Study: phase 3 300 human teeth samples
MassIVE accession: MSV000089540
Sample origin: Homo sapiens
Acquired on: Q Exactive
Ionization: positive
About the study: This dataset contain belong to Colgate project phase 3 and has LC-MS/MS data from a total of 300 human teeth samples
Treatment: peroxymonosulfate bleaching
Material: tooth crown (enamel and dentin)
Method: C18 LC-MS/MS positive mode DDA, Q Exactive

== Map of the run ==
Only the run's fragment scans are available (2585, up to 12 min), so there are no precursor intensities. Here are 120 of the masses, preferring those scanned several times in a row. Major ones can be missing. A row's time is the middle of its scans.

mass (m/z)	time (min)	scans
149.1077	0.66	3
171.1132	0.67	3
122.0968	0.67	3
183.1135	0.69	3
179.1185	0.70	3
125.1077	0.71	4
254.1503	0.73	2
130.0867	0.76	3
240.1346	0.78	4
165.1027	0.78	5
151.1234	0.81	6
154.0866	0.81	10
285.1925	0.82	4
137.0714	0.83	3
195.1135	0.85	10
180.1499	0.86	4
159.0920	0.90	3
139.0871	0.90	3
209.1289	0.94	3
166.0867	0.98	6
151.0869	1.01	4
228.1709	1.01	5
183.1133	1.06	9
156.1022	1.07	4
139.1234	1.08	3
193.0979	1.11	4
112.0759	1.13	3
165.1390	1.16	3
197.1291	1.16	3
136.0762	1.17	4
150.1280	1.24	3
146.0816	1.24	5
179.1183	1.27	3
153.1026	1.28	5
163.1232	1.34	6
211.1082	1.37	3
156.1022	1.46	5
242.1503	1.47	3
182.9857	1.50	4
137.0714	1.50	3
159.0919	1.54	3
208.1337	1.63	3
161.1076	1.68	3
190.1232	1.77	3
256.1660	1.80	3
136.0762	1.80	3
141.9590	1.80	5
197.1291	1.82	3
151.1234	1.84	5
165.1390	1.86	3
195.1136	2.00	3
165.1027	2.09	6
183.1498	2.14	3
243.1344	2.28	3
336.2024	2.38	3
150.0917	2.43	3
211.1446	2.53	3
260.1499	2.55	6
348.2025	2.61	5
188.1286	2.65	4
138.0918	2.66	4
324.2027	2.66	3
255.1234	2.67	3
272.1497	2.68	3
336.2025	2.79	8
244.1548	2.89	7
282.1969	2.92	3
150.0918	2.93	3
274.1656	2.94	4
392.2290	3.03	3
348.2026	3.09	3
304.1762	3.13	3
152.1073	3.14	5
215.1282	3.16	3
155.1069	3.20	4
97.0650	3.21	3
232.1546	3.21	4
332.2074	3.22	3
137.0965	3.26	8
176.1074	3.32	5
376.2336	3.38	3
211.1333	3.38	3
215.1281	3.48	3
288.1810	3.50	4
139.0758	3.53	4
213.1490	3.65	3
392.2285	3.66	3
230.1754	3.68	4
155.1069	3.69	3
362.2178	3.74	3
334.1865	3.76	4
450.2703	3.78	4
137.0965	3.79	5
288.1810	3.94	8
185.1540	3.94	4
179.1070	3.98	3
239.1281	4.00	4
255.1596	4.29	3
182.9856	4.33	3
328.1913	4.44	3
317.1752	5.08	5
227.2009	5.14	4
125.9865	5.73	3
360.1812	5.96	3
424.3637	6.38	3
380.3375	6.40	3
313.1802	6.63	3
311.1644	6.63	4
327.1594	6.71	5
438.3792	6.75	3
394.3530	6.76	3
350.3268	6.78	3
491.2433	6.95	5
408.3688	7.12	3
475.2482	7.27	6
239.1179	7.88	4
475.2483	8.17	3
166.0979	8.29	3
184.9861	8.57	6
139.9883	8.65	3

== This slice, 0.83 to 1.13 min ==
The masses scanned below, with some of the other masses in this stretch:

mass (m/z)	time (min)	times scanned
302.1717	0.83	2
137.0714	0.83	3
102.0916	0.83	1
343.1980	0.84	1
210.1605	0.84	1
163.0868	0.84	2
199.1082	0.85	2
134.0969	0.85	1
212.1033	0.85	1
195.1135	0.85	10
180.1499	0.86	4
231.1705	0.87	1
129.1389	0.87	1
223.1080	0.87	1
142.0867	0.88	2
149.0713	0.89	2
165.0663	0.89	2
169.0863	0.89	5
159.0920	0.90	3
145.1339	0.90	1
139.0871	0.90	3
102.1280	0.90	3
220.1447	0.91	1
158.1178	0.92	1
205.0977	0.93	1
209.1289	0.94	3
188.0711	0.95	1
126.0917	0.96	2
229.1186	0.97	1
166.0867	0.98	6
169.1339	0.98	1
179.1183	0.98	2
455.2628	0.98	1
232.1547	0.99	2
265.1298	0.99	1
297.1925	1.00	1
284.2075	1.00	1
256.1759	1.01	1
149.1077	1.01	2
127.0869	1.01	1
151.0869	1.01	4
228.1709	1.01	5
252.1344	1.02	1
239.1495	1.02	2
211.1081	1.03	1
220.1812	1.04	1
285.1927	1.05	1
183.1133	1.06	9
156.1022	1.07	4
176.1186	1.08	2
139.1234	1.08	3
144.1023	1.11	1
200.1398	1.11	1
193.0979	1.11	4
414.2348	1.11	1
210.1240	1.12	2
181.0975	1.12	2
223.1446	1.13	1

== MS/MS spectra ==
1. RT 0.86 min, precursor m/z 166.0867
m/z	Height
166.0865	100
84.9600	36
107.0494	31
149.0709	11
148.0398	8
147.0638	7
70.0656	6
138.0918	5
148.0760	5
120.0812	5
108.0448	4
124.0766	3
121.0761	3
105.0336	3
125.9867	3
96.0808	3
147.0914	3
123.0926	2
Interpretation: Composition C9H12NO2+; not identified further. May be an in-source fragment.

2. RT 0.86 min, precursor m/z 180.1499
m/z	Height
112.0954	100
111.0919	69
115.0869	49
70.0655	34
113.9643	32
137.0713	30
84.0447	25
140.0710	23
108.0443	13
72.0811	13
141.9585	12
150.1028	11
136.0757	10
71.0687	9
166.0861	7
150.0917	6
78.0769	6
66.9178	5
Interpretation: Composition C10H18N3+; not identified further. This scan alone may not settle the call. Some main peaks are unassigned, so the spectrum may be mixed.

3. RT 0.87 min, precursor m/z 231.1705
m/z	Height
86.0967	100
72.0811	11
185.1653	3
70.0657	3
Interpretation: [M+H]+ of C11H22N2O3; a weak lead is H-Ile-Val-OH, CCC(C)C(N)C(=O)NC(C(=O)O)C(C)C or something close to it. Likely class: Carboxylic acids and derivatives.
Peaks: 72.0811 C4H10N+ loss of C7H13NO3; 86.0967 C5H12N+ loss of C6H11NO3

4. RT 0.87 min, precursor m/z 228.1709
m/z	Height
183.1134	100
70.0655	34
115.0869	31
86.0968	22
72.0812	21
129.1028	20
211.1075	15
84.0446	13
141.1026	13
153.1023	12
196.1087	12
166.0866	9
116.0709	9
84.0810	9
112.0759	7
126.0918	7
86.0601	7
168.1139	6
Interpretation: Best ion formula, uncertain: C11H22N3O2+.
Peaks: 70.0655 C4H8N+ loss of C7H14N2O2; 72.0812 C4H10N+ loss of C7H12N2O2; 84.0446 C4H6NO+ loss of C7H16N2O; 84.0810 C5H10N+ loss of C6H12N2O2; 86.0601 C4H8NO+ loss of C7H14N2O; 86.0968 C5H12N+ loss of C6H10N2O2; 112.0759 C6H10NO+ loss of C5H12N2O; 115.0869 C5H11N2O+ loss of C6H11NO; 116.0709 C5H10NO2+ loss of C6H12N2; 126.0918 C7H12NO+ loss of C4H10N2O; 129.1028 C6H13N2O+ loss of C5H9NO; 141.1026 C7H13N2O+ loss of C4H9NO; 153.1023 C8H13N2O+ loss of C3H9NO; 168.1139 C8H14N3O+ loss of C3H8O; 183.1134 C9H15N2O2+ loss of C2H7N

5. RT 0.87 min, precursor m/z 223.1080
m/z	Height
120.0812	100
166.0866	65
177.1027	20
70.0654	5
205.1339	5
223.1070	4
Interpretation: [M+H]+ of Glycyl-L-phenylalanine (C11H14N2O3); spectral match. NCC(=O)NC(Cc1ccccc1)C(=O)O. Compound class: Organic acids and derivatives / Carboxylic acids and derivatives.
Peaks: 120.0812 C8H10N+ phenylalanine immonium; 166.0866 C9H12NO2+ from *NC(Cc1ccccc1)C(=O)O; 177.1027 C10H13N2O+ loss of CH2O2; 223.1070 precursor

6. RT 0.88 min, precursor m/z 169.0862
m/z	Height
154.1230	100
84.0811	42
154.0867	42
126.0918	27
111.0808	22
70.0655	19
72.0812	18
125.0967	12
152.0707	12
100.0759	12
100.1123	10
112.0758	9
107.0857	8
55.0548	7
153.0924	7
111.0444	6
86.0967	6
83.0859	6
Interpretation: Mass differences fit CO2 to 125.0967. Fragments with one fitting formula: 125.0967 C8H13O+, 112.0758 C6H10NO+, 111.0808 C7H11O+, 111.0444 C6H7O2+, 107.0857 C8H11+, 100.0759 C5H10NO+, 83.0859 C6H11+, 55.0548 C4H7+.

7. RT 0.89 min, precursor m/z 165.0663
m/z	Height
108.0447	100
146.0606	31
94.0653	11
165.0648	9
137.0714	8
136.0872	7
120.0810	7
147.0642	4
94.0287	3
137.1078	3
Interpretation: Ion C8H9N2O2+, likely [M+H]+ of C8H8N2O2; structure open.
Peaks: 94.0653 C6H8N+ loss of C2HNO2; 108.0447 C6H6NO+ loss of C2H3NO; 137.0714 C7H9N2O+ loss of CO; 165.0648 precursor

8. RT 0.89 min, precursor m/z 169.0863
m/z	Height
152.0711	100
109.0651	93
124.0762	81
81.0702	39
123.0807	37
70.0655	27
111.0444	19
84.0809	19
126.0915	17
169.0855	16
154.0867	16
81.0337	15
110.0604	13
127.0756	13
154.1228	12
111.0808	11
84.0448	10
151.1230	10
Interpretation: Mass differences fit C2H2O to 127.0756, C2H4O2 to 109.0651. Fragments with one fitting formula: 127.0756 C7H11O2+, 124.0762 C7H10NO+, 111.0808 C7H11O+, 111.0444 C6H7O2+, 110.0604 C6H8NO+, 109.0651 C7H9O+, 81.0702 C6H9+, 81.0337 C5H5O+.

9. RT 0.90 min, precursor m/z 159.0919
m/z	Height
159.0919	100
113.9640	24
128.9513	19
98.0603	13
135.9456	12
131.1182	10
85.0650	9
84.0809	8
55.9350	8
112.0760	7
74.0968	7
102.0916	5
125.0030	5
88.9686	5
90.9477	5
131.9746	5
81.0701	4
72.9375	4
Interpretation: Best ion formula, uncertain: C10H11N2+. This scan alone may not settle the call.

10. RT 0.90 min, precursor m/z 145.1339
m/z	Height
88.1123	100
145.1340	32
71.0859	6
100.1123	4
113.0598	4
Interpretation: Ion C7H17N2O+, likely [M+H]+ of C7H16N2O; structure open. Likely class: Carboxylic acids and derivatives.
Peaks: 71.0859 C5H11+ loss of C2H6N2O; 88.1123 C5H14N+ loss of C2H3NO; 145.1340 precursor

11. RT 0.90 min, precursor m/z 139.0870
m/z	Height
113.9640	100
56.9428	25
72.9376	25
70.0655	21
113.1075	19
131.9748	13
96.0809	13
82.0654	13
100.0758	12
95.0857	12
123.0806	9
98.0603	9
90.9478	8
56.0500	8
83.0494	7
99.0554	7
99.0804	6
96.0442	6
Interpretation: Best ion formula, uncertain: C7H11N2O+. Some main peaks are unassigned, so the spectrum may be mixed.

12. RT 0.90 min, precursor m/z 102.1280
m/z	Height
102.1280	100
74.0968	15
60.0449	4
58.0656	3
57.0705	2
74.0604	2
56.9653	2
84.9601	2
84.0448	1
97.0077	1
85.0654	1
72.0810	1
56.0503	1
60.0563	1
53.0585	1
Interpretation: Best ion formula, uncertain: C6H16N+. Likely class: Organonitrogen compounds.
Ranked candidates for C6H15N [M+H]+: Triethylamine, CCN(CC)CC 39%; not listed 61%
Peaks: 57.0705 C4H9+ loss of C2H7N; 58.0656 C3H8N+ loss of C3H8; 72.0810 C4H10N+ loss of C2H6; 74.0968 C4H12N+ loss of C2H4; 102.1280 precursor

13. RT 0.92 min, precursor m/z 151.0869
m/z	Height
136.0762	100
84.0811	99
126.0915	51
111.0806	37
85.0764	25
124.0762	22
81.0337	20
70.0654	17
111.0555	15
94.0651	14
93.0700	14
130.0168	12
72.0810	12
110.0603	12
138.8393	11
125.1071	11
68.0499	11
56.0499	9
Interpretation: Composition C8H11N2O+; not identified further. May be an in-source fragment.
Peaks: 56.0499 C3H6N+ loss of C5H5NO; 68.0499 C4H6N+ loss of C4H5NO; 70.0654 C4H8N+ loss of C4H3NO; 81.0337 C5H5O+ loss of C3H6N2; 84.0811 C5H10N+ loss of C3HNO; 85.0764 C4H9N2+ loss of C4H2O; 93.0700 C7H9+ loss of CH2N2O; 94.0651 C6H8N+ loss of C2H3NO; 110.0603 C6H8NO+ loss of C2H3N; 111.0555 C5H7N2O+ loss of C3H4; 111.0806 C7H11O+ loss of CN2; 124.0762 C7H10NO+ loss of HCN

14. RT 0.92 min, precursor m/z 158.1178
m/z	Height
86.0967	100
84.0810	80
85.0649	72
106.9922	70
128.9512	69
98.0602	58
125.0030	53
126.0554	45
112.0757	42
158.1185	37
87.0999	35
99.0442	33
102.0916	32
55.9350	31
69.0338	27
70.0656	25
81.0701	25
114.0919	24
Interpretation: Composition C8H16NO2+; not identified further.
Peaks: 69.0338 C4H5O+ loss of C4H11NO; 81.0701 C6H9+ loss of C2H7NO2; 85.0649 C5H9O+ loss of C3H7NO; 99.0442 C5H7O2+ loss of C3H9N; 158.1185 precursor

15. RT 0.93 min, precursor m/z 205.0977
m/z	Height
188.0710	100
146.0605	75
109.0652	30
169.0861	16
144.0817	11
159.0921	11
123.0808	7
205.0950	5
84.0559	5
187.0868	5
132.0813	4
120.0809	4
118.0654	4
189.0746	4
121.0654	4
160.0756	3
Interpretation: C11H12N2O2, [M+H]+: Tryptophan or an isomer (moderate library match). NC(Cc1c[nH]c2ccccc12)C(=O)O The isomer O=C(O)CNCc1c[nH]c2ccccc12 fits about as well. (Indoles and derivatives).
Peaks: 118.0654 C8H8N+ loss of C3H5NO2; 132.0813 C9H10N+ loss of C2H3NO2; 144.0817 C10H10N+ loss of CH3NO2; 146.0605 C9H8NO+ loss of C2H5NO; 159.0921 C10H11N2+ loss of CH2O2; 160.0756 C10H10NO+ loss of CH3NO; 188.0710 C11H10NO2+ loss of NH3

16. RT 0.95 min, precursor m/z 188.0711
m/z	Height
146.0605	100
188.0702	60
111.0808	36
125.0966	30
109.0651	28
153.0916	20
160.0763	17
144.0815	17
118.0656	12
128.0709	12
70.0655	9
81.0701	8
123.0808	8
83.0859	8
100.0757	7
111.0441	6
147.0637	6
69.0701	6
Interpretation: Elutes with scan 15, and the two masses fit one molecule, C11H12N2O2, as [M+H]+ there and [M+H-NH3]+ here. That would make the ion C11H10NO2+.
Peaks: 111.0441 C6H7O2+ loss of C5H3N; 118.0656 C8H8N+ loss of C3H2O2; 144.0815 C10H10N+ loss of CO2; 146.0605 C9H8NO+ loss of C2H2O; 160.0763 C10H10NO+ loss of CO; 188.0702 precursor

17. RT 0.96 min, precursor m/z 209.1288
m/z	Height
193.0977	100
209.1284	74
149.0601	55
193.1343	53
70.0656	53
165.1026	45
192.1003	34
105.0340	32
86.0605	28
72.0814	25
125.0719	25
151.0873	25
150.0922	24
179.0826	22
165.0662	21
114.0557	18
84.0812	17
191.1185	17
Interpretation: Best ion formula, uncertain: C11H17N2O2+.
Peaks: 70.0656 C4H8N+ loss of C7H9NO2; 72.0814 C4H10N+ loss of C7H7NO2; 84.0812 C5H10N+ loss of C6H7NO2; 86.0605 C4H8NO+ loss of C7H9NO; 105.0340 C7H5O+ loss of C4H12N2O; 114.0557 C5H8NO2+ loss of C6H9N; 125.0719 C6H9N2O+ loss of C5H8O; 149.0601 C9H9O2+ loss of C2H8N2; 150.0922 C9H12NO+ loss of C2H5NO; 151.0873 C8H11N2O+ loss of C3H6O; 165.0662 C8H9N2O2+ loss of C3H8; 165.1026 C9H13N2O+ loss of C2H4O; 179.0826 C9H11N2O2+ loss of C2H6; 191.1185 C11H15N2O+ loss of H2O; 193.0977 C10H13N2O2+ loss of CH4; 209.1284 precursor

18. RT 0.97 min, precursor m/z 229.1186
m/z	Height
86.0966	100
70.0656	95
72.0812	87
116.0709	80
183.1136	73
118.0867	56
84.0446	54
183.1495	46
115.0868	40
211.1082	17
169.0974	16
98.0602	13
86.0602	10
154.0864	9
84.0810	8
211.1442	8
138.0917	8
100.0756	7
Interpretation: Formula C10H16N2O4, ion [M+H]+. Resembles Pyroglutamylvaline (CC(C)C(NC(=O)C1CCC(=O)N1)C(=O)O) but not peak for peak; possibly an isomer.
Peaks: 70.0656 C4H8N+ loss of C6H9NO4; 72.0812 C4H10N+ loss of C6H7NO4; 84.0446 C4H6NO+ loss of C6H11NO3; 86.0966 C5H12N+ loss of C5H5NO4; 100.0756 C5H10NO+ loss of C5H7NO3; 116.0709 C5H10NO2+ loss of C5H7NO2; 118.0867 C5H12NO2+ loss of C5H5NO2; 138.0917 C8H12NO+ loss of C2H5NO3; 183.1136 C9H15N2O2+ loss of CH2O2; 211.1082 C10H15N2O3+ loss of H2O

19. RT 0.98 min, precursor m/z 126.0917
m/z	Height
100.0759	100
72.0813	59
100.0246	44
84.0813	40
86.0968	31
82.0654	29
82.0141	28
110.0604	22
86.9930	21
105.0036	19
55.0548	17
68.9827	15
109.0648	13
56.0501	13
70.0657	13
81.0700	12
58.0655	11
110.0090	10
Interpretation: Composition C7H12NO+; not identified further.
Peaks: 55.0548 C4H7+ loss of C3H5NO; 56.0501 C3H6N+ loss of C4H6O; 58.0655 C3H8N+ loss of C4H4O; 70.0657 C4H8N+ loss of C3H4O; 72.0813 C4H10N+ loss of C3H2O; 81.0700 C6H9+ loss of CH3NO; 82.0654 C5H8N+ loss of C2H4O; 84.0813 C5H10N+ loss of C2H2O; 100.0759 C5H10NO+ loss of C2H2; 109.0648 C7H9O+ loss of NH3; 110.0604 C6H8NO+ loss of CH4

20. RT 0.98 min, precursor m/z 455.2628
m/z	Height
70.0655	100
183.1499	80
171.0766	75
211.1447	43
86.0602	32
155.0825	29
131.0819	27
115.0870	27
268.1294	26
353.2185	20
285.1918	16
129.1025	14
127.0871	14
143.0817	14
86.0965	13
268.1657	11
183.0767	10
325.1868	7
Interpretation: Ion C20H35N6O6+, likely [M+H]+ of C20H34N6O6; structure open. Likely class: Polypeptides.
Peaks: 70.0655 C4H8N+; 86.0602 C4H8NO+; 86.0965 C5H12N+; 115.0870 C5H11N2O+; 127.0871 C6H11N2O+; 129.1025 C6H13N2O+; 131.0819 C5H11N2O2+; 143.0817 C6H11N2O2+; 155.0825 C7H11N2O2+; 171.0766 C7H11N2O3+; 183.0767 C8H11N2O3+; 183.1499 C10H19N2O+; 211.1447 C11H19N2O2+; 268.1294 C12H18N3O4+ loss of C8H17N3O2; 268.1657 C13H22N3O3+ loss of C7H13N3O3; 353.2185 C17H29N4O4+ loss of C3H6N2O2

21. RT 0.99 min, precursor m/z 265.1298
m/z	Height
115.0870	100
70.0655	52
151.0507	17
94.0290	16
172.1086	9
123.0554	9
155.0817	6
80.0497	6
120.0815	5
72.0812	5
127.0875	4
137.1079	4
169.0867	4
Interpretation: Ion C12H17N4O3+, likely [M+H]+ of C12H16N4O3; structure open.
Peaks: 70.0655 C4H8N+ loss of C8H9N3O3; 72.0812 C4H10N+ loss of C8H7N3O3; 80.0497 C5H6N+ loss of C7H11N3O3; 94.0290 C5H4NO+ loss of C7H13N3O2; 115.0870 C5H11N2O+ loss of C7H6N2O2; 120.0815 C8H10N+ loss of C4H7N3O3; 123.0554 C6H7N2O+ loss of C6H10N2O2; 127.0875 C6H11N2O+ loss of C6H6N2O2; 151.0507 C7H7N2O2+ loss of C5H10N2O; 155.0817 C7H11N2O2+ loss of C5H6N2O; 172.1086 C7H14N3O2+ loss of C5H3NO

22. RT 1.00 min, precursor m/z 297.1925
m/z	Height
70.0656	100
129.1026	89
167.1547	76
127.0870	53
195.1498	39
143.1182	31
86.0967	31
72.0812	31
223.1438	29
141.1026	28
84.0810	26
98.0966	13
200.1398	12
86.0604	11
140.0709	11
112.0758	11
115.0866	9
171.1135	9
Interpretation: Ion C14H25N4O3+, likely [M+H]+ of C14H24N4O3; structure open.
Peaks: 70.0656 C4H8N+; 72.0812 C4H10N+; 84.0810 C5H10N+; 86.0604 C4H8NO+; 86.0967 C5H12N+; 98.0966 C6H12N+ loss of C8H13N3O3; 112.0758 C6H10NO+ loss of C8H15N3O2; 115.0866 C5H11N2O+ loss of C9H14N2O2; 127.0870 C6H11N2O+ loss of C8H14N2O2; 129.1026 C6H13N2O+ loss of C8H12N2O2; 140.0709 C7H10NO2+ loss of C7H15N3O; 141.1026 C7H13N2O+ loss of C7H12N2O2; 143.1182 C7H15N2O+ loss of C7H10N2O2; 167.1547 C10H19N2+ loss of C4H6N2O3; 171.1135 C8H15N2O2+ loss of C6H10N2O; 195.1498 C11H19N2O+ loss of C3H6N2O2; 200.1398 C9H18N3O2+ loss of C5H7NO; 223.1438 C12H19N2O2+ loss of C2H6N2O

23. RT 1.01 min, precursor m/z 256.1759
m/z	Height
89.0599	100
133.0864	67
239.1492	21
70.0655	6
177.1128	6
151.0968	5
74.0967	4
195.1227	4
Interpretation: C10H22O6, seen as [M+NH4]+; assigned to pentaethylene glycol, OCCOCCOCCOCCOCCO. Likely class: Organooxygen compounds.
Ranked candidates for C10H22O6 [M+NH4]+: pentaethylene glycol, OCCOCCOCCOCCOCCO 90%; not listed 10%
Peaks: 89.0599 C4H9O2+ from *CCOCCO; 133.0864 C6H13O3+ from *CCOCCOCCO; 151.0968 C6H15O4+ from *OCCOCCOCCO; 177.1128 C8H17O4+ from *CCOCCOCCOCCO; 239.1492 C10H23O6+ loss of NH3

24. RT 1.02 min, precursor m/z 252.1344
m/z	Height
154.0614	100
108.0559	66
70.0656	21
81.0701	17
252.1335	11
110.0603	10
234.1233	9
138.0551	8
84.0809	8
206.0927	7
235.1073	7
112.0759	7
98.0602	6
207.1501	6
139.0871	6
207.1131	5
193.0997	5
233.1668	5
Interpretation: Ion C12H18N3O3+, likely [M+H]+ of C12H17N3O3; structure open.
Peaks: 70.0656 C4H8N+ loss of C8H10N2O3; 81.0701 C6H9+ loss of C6H9N3O3; 84.0809 C5H10N+ loss of C7H8N2O3; 98.0602 C5H8NO+ loss of C7H10N2O2; 108.0559 C5H6N3+ loss of C7H12O3; 112.0759 C6H10NO+ loss of C6H8N2O2; 138.0551 C7H8NO2+ loss of C5H10N2O; 139.0871 C7H11N2O+ loss of C5H7NO2; 154.0614 C6H8N3O2+ loss of C6H10O; 206.0927 C10H12N3O2+ loss of C2H6O; 207.1131 C11H15N2O2+ loss of CH3NO; 234.1233 C12H16N3O2+ loss of H2O; 252.1335 precursor

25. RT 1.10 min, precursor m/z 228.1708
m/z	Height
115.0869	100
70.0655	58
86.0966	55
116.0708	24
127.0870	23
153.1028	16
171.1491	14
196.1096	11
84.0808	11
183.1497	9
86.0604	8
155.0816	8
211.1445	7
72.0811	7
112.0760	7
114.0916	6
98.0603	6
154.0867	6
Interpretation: Composition C11H22N3O2+; not identified further.
Peaks: 70.0655 C4H8N+ loss of C7H14N2O2; 72.0811 C4H10N+ loss of C7H12N2O2; 84.0808 C5H10N+ loss of C6H12N2O2; 86.0604 C4H8NO+ loss of C7H14N2O; 86.0966 C5H12N+ loss of C6H10N2O2; 98.0603 C5H8NO+ loss of C6H14N2O; 112.0760 C6H10NO+ loss of C5H12N2O; 114.0916 C6H12NO+ loss of C5H10N2O; 115.0869 C5H11N2O+ loss of C6H11NO; 116.0708 C5H10NO2+ loss of C6H12N2; 127.0870 C6H11N2O+ loss of C5H11NO; 153.1028 C8H13N2O+ loss of C3H9NO; 154.0867 C8H12NO2+ loss of C3H10N2; 155.0816 C7H11N2O2+ loss of C4H11N; 171.1491 C9H19N2O+ loss of C2H3NO; 183.1497 C10H19N2O+ loss of CH3NO; 211.1445 C11H19N2O2+ loss of NH3

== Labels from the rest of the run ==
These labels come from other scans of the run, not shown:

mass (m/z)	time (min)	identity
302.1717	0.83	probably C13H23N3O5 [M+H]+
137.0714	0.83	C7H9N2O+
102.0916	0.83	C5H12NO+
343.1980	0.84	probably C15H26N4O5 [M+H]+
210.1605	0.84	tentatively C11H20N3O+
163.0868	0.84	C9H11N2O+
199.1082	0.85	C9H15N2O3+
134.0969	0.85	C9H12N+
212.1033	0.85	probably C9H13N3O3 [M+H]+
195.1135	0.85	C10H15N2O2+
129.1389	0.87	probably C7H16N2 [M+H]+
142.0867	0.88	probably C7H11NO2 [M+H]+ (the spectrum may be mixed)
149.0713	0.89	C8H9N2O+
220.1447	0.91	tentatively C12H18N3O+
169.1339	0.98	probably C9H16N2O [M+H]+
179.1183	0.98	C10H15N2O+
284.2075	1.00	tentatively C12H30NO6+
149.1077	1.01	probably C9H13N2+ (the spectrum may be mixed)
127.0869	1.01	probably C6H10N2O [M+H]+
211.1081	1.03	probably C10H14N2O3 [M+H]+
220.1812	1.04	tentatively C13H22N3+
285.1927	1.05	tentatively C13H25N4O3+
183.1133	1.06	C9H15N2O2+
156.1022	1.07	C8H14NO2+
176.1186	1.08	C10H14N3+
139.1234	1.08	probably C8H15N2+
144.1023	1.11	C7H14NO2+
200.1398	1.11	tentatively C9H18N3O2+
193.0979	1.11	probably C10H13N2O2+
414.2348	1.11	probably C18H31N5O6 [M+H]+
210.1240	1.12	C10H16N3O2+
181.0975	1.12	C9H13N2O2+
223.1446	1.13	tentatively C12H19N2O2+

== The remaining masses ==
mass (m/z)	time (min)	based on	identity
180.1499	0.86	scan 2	probably C10H18N3+ (the spectrum may be mixed)
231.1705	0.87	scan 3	tentatively H-Ile-Val-OH or an isomer, C11H22N2O3 [M+H]+
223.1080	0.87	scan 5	putatively Glycyl-L-phenylalanine, C11H14N2O3 [M+H]+
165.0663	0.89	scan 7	probably C8H8N2O2 [M+H]+
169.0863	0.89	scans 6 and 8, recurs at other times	not assigned (perhaps background, or a peak's tail)
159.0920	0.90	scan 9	tentatively C10H11N2+
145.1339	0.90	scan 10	probably C7H16N2O [M+H]+
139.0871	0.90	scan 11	tentatively C7H11N2O+ (the spectrum may be mixed)
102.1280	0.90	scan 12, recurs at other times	tentatively C6H16N+ (perhaps background, or a peak's tail)
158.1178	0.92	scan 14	C8H16NO2+
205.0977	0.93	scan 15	tentatively Tryptophan or an isomer, C11H12N2O2 [M+H]+
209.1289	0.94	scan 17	tentatively C11H17N2O2+
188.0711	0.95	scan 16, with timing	probably [M+H-NH3]+ of the molecule that gives 205.0977 (tentatively Tryptophan or an isomer)
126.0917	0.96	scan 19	C7H12NO+
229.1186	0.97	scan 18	tentatively Pyroglutamylvaline or an isomer, C10H16N2O4 [M+H]+
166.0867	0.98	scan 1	probably C9H12NO2+
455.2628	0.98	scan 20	probably C20H34N6O6 [M+H]+
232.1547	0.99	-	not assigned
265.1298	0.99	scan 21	probably C12H16N4O3 [M+H]+
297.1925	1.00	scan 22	probably C14H24N4O3 [M+H]+
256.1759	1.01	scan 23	pentaethylene glycol, C10H22O6 [M+NH4]+, usually a lab contaminant
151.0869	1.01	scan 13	C8H11N2O+
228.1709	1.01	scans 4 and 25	tentatively C11H22N3O2+
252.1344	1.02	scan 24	probably C12H17N3O3 [M+H]+
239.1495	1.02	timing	probably [M+H]+ of the molecule that gives 256.1759 (pentaethylene glycol), usually a lab contaminant

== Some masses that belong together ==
- At 0.93 min, 2 masses probably come from one molecule, tentatively Tryptophan or an isomer (C11H12N2O2): 205.0977 [M+H]+ and 188.0711 [M+H-NH3]+.
- At 1.01 min, 2 masses probably come from one molecule, pentaethylene glycol (C10H22O6), usually a lab contaminant: 256.1759 [M+NH4]+ and 239.1495 [M+H]+.